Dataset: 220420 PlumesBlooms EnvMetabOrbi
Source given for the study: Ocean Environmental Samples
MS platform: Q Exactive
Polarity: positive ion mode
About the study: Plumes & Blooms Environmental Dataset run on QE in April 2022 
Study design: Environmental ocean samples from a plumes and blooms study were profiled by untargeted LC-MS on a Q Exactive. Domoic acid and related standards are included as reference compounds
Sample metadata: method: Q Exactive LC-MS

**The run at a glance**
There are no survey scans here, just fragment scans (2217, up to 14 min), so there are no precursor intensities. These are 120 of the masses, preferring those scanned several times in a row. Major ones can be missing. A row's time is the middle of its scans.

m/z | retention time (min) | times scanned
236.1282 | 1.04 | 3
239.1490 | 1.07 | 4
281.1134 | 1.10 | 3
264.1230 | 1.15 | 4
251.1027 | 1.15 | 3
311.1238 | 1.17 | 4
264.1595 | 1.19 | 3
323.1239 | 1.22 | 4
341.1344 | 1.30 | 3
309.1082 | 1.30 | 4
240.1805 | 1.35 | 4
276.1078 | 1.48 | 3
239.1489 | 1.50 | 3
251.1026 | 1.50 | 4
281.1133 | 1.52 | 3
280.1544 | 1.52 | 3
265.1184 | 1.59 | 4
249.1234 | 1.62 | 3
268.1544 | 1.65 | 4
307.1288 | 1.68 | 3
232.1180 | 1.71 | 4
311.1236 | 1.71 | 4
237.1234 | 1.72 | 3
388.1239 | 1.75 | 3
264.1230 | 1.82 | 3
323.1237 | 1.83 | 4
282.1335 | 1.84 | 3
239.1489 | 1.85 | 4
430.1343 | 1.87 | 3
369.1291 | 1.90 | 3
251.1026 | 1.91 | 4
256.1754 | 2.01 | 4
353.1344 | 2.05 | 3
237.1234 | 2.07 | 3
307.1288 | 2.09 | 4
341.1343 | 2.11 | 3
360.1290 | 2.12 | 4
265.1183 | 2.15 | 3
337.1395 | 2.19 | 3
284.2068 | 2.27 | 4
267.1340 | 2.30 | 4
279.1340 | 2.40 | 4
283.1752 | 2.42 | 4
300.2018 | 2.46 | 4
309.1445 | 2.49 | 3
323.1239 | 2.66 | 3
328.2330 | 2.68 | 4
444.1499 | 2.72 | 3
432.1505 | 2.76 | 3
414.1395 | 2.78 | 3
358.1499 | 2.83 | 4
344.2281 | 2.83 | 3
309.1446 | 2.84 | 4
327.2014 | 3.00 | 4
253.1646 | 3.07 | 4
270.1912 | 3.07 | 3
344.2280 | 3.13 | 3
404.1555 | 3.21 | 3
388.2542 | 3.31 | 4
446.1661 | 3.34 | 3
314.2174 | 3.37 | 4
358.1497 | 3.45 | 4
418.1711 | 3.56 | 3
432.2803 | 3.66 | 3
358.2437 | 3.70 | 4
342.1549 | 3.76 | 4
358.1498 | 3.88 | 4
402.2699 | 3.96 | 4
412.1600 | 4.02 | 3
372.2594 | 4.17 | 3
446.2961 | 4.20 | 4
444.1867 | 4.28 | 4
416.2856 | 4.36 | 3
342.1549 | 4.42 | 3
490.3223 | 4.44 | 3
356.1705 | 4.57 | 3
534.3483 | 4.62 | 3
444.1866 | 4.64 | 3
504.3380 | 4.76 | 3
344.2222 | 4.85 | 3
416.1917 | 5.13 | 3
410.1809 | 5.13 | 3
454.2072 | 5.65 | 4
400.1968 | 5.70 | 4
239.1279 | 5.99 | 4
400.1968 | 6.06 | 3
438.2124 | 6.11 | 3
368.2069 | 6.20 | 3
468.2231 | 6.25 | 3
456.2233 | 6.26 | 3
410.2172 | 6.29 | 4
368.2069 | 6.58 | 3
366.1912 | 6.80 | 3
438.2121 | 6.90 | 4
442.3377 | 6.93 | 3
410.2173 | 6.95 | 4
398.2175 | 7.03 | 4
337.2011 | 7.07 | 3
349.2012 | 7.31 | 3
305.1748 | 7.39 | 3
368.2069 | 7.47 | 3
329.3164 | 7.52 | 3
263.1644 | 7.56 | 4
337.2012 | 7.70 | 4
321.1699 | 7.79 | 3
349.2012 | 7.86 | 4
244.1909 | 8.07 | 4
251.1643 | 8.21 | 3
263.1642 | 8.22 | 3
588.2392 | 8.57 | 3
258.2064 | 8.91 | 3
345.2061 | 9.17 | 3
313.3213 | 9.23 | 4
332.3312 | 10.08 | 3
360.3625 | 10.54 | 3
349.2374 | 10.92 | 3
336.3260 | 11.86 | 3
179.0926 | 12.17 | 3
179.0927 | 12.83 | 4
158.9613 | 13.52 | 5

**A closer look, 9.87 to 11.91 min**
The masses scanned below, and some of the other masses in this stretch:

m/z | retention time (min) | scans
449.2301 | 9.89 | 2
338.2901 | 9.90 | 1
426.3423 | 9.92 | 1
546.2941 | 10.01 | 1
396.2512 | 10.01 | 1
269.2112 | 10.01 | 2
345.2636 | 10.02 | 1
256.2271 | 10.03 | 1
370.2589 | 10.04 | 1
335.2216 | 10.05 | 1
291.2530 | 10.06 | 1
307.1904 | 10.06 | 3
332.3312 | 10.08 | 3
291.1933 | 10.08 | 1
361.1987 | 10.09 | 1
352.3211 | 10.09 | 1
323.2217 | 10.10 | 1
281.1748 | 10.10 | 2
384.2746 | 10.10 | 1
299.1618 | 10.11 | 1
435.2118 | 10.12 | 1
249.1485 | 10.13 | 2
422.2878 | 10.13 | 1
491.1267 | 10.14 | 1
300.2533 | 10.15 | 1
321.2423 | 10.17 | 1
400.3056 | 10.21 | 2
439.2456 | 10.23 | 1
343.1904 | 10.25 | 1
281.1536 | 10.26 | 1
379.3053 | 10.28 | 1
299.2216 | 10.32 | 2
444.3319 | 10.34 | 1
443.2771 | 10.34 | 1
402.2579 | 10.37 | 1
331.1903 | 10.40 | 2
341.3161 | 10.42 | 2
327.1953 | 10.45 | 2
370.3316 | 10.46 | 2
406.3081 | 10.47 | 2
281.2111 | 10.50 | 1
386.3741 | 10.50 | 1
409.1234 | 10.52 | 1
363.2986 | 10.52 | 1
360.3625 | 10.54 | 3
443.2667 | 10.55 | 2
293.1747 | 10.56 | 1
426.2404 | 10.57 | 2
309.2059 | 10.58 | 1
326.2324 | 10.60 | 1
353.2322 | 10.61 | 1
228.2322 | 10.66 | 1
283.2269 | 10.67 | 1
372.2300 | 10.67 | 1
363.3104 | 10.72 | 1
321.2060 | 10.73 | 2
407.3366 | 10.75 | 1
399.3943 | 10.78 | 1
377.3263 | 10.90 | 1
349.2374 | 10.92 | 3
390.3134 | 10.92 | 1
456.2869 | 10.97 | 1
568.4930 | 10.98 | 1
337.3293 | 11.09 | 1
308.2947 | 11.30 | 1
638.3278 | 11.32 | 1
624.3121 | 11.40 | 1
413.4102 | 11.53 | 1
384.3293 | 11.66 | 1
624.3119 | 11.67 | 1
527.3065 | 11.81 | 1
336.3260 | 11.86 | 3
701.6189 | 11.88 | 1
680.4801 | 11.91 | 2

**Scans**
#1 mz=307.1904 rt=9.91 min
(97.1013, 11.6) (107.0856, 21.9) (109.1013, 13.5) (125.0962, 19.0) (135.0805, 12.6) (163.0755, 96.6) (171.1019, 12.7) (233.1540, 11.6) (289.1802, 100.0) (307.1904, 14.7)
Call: Mass differences fit H2O to 289.1802. Tentatively the lipid FA 18:5;O2 (C18H26O4, [M+H]+).

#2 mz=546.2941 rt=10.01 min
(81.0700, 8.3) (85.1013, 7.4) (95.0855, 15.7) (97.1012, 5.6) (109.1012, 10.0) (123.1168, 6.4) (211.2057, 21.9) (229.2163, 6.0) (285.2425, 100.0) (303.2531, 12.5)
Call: Peaks explained: 285.2425 C17H33O3+, 211.2057 C14H27O+. Tentatively the lipid SQMG 14:0 (C23H44O11S, [M+NH4]+).

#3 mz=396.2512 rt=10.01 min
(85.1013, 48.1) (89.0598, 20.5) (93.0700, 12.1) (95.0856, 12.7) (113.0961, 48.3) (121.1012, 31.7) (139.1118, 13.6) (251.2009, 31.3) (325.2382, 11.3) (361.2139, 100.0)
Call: Mass differences fit H2O + NH3 to 361.2139. Small ions: 139.1118 C9H15O+, 121.1012 C9H13+, 113.0961 C7H13O+, 89.0598 C4H9O2+, 85.1013 C6H13+. Commonly read as 89.0598 (polyethylene glycol unit), though other structures fit. Candidate ion formulas, none certain: C18H39NO6P+, score 0.68. If right, neutral C18H38NO6P, [M+H]+. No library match.

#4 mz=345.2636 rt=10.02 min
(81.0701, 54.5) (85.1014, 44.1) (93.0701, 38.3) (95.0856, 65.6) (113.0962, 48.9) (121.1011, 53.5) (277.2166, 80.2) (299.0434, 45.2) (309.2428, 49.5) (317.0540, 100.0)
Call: Mass differences fit 2 H2O to 309.2428. Ion C19H37O5+, likely [M+H]+ of C19H36O5; structure open.

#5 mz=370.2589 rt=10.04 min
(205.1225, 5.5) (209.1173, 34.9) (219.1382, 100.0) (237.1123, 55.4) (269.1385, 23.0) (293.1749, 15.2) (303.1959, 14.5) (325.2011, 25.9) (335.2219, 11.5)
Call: Mass differences fit H2O + NH3 to 335.2219, C2H7N to 325.2011. Ion C20H36NO5+, likely [M+NH4]+ of C20H32O5; structure open. Much of the strong signal is not assigned to this ion.

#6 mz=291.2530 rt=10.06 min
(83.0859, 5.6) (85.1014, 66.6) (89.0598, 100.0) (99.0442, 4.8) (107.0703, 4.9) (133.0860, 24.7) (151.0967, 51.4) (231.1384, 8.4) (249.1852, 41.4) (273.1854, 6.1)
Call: Ion C16H35O4+, likely [M+H]+ of C16H34O4; structure open.

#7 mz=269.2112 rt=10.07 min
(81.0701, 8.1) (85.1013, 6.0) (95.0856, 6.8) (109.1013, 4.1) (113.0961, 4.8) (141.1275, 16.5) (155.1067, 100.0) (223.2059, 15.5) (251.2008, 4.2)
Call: Ion formula C16H29O3+; adduct and structure open.

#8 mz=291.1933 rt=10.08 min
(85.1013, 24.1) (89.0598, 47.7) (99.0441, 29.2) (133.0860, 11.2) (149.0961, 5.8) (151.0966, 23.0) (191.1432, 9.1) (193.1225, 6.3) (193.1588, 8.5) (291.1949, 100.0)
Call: Small ions: 151.0966 C6H15O4+, 133.0860 C6H13O3+, 99.0441 C5H7O2+, 89.0598 C4H9O2+, 85.1013 C6H13+. Commonly read as 133.0860 (polyethylene glycol unit), 89.0598 (polyethylene glycol unit), though other structures fit. No formula scored well. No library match.

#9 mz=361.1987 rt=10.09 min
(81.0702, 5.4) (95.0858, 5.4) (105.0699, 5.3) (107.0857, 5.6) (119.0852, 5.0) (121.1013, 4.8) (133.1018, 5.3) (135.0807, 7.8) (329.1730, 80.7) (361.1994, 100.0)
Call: Ion C19H30NaO5+, likely [M+Na]+ of C19H30O5; structure open.

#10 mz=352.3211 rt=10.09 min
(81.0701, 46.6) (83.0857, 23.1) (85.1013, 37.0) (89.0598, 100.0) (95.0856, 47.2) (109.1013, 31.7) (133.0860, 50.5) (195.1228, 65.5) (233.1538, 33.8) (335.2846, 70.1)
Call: Assigned product ions: 95.0856 C7H11+, 85.1013 C6H13+, 81.0701 C6H9+. Ion C22H42NO2+, likely [M+NH4]+ of C22H38O2; structure open.

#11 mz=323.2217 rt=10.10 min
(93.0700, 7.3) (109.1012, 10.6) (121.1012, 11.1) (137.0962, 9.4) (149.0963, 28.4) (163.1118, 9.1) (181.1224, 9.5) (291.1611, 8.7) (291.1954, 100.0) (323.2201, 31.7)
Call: Mass differences fit CH4O to 291.1954. Tentatively the lipid FA 18:4;O2 methyl ester (C19H30O4, [M+H]+).

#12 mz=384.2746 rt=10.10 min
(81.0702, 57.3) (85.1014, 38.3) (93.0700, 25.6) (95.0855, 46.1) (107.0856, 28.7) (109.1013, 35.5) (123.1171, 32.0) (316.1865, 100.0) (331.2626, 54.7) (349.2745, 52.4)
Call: Best ion formula, uncertain: C21H38NO5+.

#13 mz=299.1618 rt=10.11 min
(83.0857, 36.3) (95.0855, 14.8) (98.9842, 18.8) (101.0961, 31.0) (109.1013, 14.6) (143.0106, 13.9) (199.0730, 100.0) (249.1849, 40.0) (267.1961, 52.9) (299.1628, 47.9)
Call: Small ions: 109.1013 C8H13+, 101.0961 C6H13O+, 95.0855 C7H11+, 83.0857 C6H11+. No formula scored well. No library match.

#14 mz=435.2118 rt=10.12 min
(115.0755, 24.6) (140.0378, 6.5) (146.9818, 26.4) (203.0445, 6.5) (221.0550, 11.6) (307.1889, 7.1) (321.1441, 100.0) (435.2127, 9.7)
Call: Ion C18H37NaO8P+, likely [M+Na]+ of C18H37O8P; structure open. Likely class: Organic phosphoric acids and derivatives.
Chance of each structure for C18H37O8P [M+Na]+: bis(2-butoxyethyl) 2-(4-oxobutoxy)ethyl phosphate, CCCCOCCOP(=O)(OCCOCCCC)OCCOCCCC=O: 0.11 | CCCCOCCOP(=O)(OCCOCCCC)OCCOC(=O)CCC (in silico): 0.08 | CCCCOCCOP(=O)(OCCOCCCC)OCCOC(=O)C(C)C (in silico): 0.03 | something else: 0.78

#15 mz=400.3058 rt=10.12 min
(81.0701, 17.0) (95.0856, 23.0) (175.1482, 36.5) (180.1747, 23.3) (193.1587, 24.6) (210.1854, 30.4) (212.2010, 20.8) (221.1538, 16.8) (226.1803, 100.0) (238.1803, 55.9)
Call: Best ion formula, uncertain: C22H42NO5+. A better scan would help confirm this.

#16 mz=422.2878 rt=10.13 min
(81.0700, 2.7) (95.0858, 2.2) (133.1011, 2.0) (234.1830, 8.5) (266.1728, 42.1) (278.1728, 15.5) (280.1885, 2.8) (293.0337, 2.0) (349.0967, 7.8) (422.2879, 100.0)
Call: Best ion formula, uncertain: C22H41NNaO5+.

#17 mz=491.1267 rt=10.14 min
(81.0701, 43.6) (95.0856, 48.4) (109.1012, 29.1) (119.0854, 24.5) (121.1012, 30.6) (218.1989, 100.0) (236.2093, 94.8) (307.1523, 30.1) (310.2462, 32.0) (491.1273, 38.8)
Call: Small ions: 121.1012 C9H13+, 119.0854 C9H11+, 109.1012 C8H13+, 95.0856 C7H11+, 81.0701 C6H9+. No formula scored well. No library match.

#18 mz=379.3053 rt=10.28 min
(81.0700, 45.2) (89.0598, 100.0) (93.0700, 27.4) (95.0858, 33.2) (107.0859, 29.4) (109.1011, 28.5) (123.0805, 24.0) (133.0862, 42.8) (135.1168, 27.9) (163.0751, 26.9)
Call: Peaks explained: 133.0862 C6H13O3+, 95.0858 C7H11+, 89.0598 C4H9O2+, 81.0700 C6H9+. Ion C20H43O6+, likely [M+H]+ of C20H42O6; structure open.

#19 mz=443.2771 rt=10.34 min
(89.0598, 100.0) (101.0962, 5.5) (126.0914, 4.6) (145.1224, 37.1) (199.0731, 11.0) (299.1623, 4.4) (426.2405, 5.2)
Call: Ion C20H44O8P+, likely [M+H]+ of C20H43O8P; structure open. Likely class: Organic phosphoric acids and derivatives.
Chance of each structure for C20H43O8P [M+H]+: CCCCOCCOCCOP(=O)(OCCOCCCC)OCCOCCCC (in silico): 0.09 | CCCCOCCOCCOP(=O)(OCCCC)OCCOCCOCCCC (in silico): 0.08 | something else: 0.83

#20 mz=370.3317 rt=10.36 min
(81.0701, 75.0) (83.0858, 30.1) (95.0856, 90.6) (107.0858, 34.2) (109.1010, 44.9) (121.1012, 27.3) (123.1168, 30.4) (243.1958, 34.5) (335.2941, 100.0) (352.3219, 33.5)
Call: Ion C22H44NO3+, likely [M+H]+ of C22H43NO3; structure open.

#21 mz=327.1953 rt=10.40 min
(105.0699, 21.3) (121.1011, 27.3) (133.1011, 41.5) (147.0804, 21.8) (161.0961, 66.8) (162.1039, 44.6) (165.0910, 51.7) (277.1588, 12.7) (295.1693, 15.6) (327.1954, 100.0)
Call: Ion formula C21H27O3+; adduct and structure open.

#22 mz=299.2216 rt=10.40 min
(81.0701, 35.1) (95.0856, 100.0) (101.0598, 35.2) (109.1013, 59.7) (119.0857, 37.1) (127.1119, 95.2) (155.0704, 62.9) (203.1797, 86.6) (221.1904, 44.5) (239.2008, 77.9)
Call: Peaks explained: 203.1797 C15H23+, 127.1119 C8H15O+, 95.0856 C7H11+. Ion formula C17H31O4+; adduct and structure open.

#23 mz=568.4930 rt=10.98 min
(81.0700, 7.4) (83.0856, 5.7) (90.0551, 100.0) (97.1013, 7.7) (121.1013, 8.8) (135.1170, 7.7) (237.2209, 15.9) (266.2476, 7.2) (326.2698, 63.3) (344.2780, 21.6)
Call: Ion C34H66NO5+, likely [M+H]+ of C34H65NO5; structure open. Likely class: Carboxylic acids and derivatives.
Chance of each structure for C34H65NO5 [M+H]+: COC(=O)CNC(=O)CC(CCCCCCCCCCC(C)C)OC(=O)CCCCCCCCCCCC(C)C (in silico): 0.08 | CCCCCCCCCCCCCC(CC(=O)NCC(=O)OC)OC(=O)CCCCCCCCCCCC(C)C (in silico): 0.07 | something else: 0.85

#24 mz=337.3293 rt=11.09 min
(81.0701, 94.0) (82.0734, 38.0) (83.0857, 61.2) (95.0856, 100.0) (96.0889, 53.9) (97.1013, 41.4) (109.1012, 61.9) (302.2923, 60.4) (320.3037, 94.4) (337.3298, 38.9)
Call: Mass differences fit NH3 to 320.3037, H2O + NH3 to 302.2923. Small ions: 109.1012 C8H13+, 97.1013 C7H13+, 95.0856 C7H11+, 83.0857 C6H11+, 81.0701 C6H9+. Candidate ion formulas, none certain: C18H42N4Na+, score 0.12. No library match.

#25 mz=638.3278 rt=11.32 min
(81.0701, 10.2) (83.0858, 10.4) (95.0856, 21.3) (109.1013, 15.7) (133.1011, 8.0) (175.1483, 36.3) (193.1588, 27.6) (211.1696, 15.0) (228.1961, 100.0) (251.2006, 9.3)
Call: Small ions: 133.1011 C10H13+, 109.1013 C8H13+, 95.0856 C7H11+, 83.0858 C6H11+, 81.0701 C6H9+. Candidate ion formulas, none certain: C31H48N3O11+, score 0.21. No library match.

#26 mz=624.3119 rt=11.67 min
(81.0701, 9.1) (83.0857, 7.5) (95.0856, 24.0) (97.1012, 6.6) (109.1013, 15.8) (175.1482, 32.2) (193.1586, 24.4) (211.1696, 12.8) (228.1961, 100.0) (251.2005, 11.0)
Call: Small ions: 109.1013 C8H13+, 97.1012 C7H13+, 95.0856 C7H11+, 83.0857 C6H11+, 81.0701 C6H9+. No formula scored well. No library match.

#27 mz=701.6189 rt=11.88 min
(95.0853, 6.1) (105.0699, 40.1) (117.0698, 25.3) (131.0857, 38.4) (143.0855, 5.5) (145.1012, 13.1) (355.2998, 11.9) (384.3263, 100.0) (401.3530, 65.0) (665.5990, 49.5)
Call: Mass differences fit 2 H2O to 665.5990. Tentatively CCCCCCC(O)CCCCCCCCCCC(=O)NCc1cccc(CNC(=O)CCCCCCCCCCC(O)CCCCCC)c1 or a related isomer (C44H80N2O4, [M+H]+). Likely class: Fatty Acyls.

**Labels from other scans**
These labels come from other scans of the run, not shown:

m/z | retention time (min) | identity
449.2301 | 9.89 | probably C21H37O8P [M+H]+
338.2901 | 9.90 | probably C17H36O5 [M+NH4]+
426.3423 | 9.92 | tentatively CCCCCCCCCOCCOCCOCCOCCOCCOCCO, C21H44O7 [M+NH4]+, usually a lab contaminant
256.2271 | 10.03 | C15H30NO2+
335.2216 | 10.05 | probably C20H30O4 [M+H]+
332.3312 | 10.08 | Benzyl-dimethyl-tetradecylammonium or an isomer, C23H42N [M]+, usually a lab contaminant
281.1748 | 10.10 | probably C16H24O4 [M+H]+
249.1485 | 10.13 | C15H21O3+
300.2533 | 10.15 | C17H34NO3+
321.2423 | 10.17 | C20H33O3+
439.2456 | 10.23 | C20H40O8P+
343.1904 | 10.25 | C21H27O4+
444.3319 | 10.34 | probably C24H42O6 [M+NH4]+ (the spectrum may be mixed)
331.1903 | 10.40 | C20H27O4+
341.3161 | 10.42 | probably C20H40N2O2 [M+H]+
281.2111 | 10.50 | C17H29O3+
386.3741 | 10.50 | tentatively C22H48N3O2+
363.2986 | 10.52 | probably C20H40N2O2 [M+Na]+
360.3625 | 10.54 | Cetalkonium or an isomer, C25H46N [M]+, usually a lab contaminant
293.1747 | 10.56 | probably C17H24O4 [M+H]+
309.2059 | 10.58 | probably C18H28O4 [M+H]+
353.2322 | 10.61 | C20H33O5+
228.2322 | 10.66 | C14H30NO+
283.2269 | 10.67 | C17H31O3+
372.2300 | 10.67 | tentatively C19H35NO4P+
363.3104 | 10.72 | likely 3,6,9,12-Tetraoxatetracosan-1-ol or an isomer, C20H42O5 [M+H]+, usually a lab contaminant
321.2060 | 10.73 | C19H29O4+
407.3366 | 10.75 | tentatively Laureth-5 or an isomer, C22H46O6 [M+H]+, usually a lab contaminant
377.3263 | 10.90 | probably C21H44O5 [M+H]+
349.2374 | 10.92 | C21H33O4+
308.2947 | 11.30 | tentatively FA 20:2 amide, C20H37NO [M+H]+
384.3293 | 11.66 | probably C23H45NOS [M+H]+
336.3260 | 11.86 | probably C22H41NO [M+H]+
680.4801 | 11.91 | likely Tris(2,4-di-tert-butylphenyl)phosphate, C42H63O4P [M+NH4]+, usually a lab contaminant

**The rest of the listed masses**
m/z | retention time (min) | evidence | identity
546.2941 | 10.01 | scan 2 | tentatively SQMG 14:0, C23H44O11S [M+NH4]+
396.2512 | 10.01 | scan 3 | unknown
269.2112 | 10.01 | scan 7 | C16H29O3+
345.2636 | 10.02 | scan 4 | probably C19H36O5 [M+H]+
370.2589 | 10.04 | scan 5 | probably C20H32O5 [M+NH4]+ (the spectrum may be mixed)
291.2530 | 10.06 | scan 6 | probably C16H34O4 [M+H]+
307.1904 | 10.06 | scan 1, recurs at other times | tentatively FA 18:5;O2, C18H26O4 [M+H]+ (perhaps background, or a peak's tail)
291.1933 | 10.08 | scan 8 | unknown
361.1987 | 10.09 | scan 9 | probably C19H30O5 [M+Na]+
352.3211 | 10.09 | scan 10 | probably C22H38O2 [M+NH4]+
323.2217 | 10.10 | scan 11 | tentatively FA 18:4;O2 methyl ester, C19H30O4 [M+H]+
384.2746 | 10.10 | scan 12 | tentatively C21H38NO5+
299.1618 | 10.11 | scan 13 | unknown
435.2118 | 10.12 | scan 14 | probably C18H37O8P [M+Na]+
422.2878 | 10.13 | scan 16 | tentatively C22H41NNaO5+
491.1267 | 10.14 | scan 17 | unknown
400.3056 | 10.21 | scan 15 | tentatively C22H42NO5+
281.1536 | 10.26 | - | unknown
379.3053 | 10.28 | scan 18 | probably C20H42O6 [M+H]+
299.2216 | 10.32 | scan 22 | C17H31O4+
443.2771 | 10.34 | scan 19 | probably C20H43O8P [M+H]+
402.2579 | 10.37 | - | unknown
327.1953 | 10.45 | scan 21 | C21H27O3+
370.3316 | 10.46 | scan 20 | probably C22H43NO3 [M+H]+
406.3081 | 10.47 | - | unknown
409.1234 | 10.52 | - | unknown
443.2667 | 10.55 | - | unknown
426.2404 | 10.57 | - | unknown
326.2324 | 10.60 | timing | probably [M+NH4]+ of the molecule that gives 309.2059 (C18H28O4)
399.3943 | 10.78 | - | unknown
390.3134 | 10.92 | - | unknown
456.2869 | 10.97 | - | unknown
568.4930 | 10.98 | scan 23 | probably C34H65NO5 [M+H]+
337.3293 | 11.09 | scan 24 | unknown
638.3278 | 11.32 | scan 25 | unknown
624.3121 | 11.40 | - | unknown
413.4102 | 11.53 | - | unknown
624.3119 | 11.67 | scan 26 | unknown
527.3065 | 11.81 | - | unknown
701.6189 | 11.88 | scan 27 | tentatively CCCCCCC(O)CCCCCCCCCCC(=O)NCc1cccc(CNC(=O)CCCCCCCCCCC(O)CCCCCC)c1 or an isomer, C44H80N2O4 [M+H]+, usually a lab contaminant

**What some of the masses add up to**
- At 10.58 min, 2 masses probably come from one molecule, C18H28O4: 309.2059 [M+H]+ and 326.2324 [M+NH4]+.